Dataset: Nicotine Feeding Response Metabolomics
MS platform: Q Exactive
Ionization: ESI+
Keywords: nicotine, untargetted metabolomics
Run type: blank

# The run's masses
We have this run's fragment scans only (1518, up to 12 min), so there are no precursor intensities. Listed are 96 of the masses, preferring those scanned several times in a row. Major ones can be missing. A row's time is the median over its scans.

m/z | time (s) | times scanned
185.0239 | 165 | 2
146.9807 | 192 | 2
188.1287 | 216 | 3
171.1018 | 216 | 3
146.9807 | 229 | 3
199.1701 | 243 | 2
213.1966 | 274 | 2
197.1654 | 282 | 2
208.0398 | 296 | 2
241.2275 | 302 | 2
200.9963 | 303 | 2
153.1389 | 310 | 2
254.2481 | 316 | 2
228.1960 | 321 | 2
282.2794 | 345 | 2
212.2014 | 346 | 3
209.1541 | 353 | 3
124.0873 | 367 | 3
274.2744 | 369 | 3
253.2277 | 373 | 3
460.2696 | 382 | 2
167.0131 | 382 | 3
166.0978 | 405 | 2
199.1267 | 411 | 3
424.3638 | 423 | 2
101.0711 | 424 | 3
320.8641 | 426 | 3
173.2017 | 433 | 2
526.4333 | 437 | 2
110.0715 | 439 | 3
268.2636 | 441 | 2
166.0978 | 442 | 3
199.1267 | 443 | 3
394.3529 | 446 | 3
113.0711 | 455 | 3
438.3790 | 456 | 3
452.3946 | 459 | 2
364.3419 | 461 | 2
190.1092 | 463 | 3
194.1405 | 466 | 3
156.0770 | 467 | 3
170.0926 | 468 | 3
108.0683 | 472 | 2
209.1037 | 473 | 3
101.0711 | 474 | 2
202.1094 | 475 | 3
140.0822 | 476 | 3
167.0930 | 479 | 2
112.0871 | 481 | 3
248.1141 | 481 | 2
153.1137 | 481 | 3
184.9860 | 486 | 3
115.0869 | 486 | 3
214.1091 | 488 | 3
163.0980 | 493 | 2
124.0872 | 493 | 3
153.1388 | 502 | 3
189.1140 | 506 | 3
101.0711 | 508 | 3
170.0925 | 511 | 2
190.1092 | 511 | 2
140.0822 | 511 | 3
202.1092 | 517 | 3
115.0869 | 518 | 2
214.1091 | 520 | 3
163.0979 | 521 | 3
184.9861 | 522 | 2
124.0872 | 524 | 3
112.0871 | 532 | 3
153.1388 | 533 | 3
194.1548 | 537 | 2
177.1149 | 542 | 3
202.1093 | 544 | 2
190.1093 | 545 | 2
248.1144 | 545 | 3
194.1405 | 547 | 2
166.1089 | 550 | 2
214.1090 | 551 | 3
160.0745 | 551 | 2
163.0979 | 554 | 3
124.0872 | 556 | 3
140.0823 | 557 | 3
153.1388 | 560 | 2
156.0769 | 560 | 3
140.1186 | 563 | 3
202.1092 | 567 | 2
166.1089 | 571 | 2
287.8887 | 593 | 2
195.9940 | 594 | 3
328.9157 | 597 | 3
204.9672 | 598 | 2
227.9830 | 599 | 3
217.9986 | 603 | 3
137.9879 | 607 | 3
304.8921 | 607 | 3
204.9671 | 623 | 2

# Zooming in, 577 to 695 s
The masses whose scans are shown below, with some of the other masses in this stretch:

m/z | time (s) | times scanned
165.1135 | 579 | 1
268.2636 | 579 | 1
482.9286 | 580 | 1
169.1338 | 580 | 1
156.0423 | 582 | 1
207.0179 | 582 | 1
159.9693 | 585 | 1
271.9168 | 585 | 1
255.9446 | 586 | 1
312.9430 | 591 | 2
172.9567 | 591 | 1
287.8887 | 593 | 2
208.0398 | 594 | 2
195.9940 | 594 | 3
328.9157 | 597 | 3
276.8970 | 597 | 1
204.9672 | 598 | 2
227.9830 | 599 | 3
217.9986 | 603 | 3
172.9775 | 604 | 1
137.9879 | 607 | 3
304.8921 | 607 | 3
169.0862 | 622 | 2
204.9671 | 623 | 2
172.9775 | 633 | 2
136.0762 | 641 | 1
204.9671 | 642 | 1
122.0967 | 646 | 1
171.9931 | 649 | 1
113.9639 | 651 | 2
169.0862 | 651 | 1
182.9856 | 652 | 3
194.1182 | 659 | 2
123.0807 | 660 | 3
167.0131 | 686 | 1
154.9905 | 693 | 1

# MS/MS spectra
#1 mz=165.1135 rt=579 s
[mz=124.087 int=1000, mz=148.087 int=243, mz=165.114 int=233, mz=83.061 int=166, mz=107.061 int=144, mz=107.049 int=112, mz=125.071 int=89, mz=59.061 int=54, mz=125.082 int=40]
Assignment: Tentative composition C8H13N4+. A better scan would help confirm this.
Peaks: 59.061: C2H7N2+; 83.061: C4H7N2+; 107.061: C6H7N2+; 124.087: C6H10N3+; 125.082: C5H9N4+; 148.087: C8H10N3+; 165.114: C8H13N4+ (precursor)

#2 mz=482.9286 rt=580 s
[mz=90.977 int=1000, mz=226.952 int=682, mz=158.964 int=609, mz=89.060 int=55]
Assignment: Reads as inorganic or metal-containing ion.

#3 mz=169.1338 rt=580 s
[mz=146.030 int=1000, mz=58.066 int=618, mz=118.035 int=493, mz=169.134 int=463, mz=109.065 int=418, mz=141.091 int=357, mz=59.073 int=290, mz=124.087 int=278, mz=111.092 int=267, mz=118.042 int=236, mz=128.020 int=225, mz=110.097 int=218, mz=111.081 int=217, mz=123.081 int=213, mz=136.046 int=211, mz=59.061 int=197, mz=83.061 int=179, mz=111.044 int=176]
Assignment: C9H17N2O+; most likely C9H16N2O as [M+H]+. No structure assigned. A better scan would help confirm this.
Peaks: 58.066: C3H8N+; 59.061: C2H7N2+; 83.061: C4H7N2+; 109.065: C7H9O+; 110.097: C7H12N+; 111.081: C7H11O+; 111.092: C6H11N2+; 123.081: C8H11O+; 169.134: C9H17N2O+ (precursor)

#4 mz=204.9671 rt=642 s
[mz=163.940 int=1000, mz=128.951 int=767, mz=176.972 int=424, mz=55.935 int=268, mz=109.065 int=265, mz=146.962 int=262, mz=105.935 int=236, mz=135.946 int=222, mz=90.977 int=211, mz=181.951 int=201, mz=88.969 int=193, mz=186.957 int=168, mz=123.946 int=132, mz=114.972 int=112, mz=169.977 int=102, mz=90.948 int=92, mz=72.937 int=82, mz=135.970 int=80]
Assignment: Reads as inorganic or metal-containing ion.

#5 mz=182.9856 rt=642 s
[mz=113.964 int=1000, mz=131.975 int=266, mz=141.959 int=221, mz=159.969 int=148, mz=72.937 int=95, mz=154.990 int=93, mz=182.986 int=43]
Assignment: Reads as inorganic or metal-containing ion.

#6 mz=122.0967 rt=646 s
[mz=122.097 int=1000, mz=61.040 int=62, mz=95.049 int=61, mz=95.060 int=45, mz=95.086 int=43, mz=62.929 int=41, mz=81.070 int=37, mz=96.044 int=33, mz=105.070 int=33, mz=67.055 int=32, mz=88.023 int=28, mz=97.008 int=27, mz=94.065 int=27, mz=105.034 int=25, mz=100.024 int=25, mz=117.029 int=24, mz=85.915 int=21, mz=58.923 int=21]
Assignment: Tentative composition C8H12N+.

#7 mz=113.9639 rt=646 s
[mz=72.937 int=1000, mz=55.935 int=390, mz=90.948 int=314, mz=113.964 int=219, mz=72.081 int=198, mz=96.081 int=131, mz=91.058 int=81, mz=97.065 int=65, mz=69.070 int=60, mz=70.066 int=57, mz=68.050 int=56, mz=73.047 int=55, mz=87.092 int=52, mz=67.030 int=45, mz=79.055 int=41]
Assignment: Likely iron adduct ion: FeC2H4NO+.

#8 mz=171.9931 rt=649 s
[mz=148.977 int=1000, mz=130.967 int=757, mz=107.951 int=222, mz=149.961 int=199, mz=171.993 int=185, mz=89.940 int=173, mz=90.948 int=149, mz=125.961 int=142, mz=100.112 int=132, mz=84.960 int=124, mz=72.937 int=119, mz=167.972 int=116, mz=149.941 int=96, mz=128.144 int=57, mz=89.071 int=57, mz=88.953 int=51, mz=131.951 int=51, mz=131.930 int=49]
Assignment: Reads as inorganic or metal-containing ion.

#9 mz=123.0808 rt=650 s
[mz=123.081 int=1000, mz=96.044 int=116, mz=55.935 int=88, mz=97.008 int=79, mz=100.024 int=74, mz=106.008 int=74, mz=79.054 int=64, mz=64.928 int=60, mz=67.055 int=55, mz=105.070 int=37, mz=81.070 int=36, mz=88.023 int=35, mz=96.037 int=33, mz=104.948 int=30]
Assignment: C8H11O+; most likely C8H10O as [M+H]+. No structure assigned.

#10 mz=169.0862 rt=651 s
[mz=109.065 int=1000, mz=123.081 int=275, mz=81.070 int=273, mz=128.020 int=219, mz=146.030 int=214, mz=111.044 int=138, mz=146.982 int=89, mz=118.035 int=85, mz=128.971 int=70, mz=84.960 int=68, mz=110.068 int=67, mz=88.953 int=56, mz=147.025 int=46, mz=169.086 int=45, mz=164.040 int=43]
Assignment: C9H13O3+; most likely C9H12O3 as [M+H]+. No structure assigned.
Candidates for C9H12O3 [M+H]+, with the chance of each: 3,5-dimethyl-5-(2-oxopropyl)furan-2-one, CC(=O)CC1(C)C=C(C)C(=O)O1 (0.16); 3-methyl-2-(3-oxobutyl)-2H-furan-5-one, CC(=O)CCC1OC(=O)C=C1C (0.08); CC(=O)CCC1=C(C)COC1=O (in silico) (0.07); CC(=O)CC1OC(=O)C(C)=C1C (in silico) (0.03); something else (0.66)
Peaks: 81.070: C6H9+; 109.065: C7H9O+; 111.044: C6H7O2+; 123.081: C8H11O+; 169.086: C9H13O3+ (precursor)

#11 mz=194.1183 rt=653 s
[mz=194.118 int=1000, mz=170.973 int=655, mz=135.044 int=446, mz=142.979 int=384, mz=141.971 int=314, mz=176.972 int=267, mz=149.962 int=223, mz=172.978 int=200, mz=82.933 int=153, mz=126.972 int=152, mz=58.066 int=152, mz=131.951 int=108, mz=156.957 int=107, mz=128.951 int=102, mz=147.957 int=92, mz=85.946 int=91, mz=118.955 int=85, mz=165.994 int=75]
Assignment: Composition C11H16NO2+; not identified further. A better scan would help confirm this. Some main peaks are unassigned, so the spectrum may be mixed.

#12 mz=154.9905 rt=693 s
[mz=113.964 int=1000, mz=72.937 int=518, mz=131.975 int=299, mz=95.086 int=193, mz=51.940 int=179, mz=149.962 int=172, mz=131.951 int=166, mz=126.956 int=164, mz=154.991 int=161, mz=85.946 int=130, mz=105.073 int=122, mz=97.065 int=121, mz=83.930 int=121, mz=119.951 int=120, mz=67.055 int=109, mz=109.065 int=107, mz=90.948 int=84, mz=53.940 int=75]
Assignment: Reads as inorganic or metal-containing ion.

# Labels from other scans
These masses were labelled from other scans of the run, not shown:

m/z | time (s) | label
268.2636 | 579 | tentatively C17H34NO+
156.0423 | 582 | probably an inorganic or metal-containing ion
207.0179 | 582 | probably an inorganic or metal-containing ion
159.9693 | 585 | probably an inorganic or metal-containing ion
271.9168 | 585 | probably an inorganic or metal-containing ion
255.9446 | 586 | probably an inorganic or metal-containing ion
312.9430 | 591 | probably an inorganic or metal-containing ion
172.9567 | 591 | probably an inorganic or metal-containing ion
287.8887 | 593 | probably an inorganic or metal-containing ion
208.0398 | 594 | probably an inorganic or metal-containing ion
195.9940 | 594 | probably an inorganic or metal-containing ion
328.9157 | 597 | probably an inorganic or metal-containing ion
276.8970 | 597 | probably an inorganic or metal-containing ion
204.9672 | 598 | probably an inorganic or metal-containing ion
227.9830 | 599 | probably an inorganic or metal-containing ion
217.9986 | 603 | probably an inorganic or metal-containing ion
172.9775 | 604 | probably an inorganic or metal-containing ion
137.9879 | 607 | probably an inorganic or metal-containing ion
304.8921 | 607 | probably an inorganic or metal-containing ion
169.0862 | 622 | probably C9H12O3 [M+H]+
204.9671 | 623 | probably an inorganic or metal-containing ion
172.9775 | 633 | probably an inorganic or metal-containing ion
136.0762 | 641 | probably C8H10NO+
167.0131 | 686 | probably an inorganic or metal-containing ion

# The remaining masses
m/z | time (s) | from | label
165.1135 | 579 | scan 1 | tentatively C8H13N4+
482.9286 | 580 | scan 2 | probably an inorganic or metal-containing ion
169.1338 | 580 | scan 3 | probably C9H16N2O [M+H]+
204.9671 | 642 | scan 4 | probably an inorganic or metal-containing ion
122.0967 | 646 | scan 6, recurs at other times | tentatively C8H12N+ (perhaps background, or a peak's tail)
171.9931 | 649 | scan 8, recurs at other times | probably an inorganic or metal-containing ion (perhaps background, or a peak's tail)
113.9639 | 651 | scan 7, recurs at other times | probably an iron adduct ion (perhaps background, or a peak's tail)
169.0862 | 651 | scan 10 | probably C9H12O3 [M+H]+
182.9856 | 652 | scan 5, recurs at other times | probably an inorganic or metal-containing ion (perhaps background, or a peak's tail)
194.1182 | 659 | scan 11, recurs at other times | probably C11H16NO2+ (the spectrum may be mixed) (perhaps background, or a peak's tail)
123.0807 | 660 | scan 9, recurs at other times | probably C8H10O [M+H]+ (perhaps background, or a peak's tail)
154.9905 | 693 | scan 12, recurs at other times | probably an inorganic or metal-containing ion (perhaps background, or a peak's tail)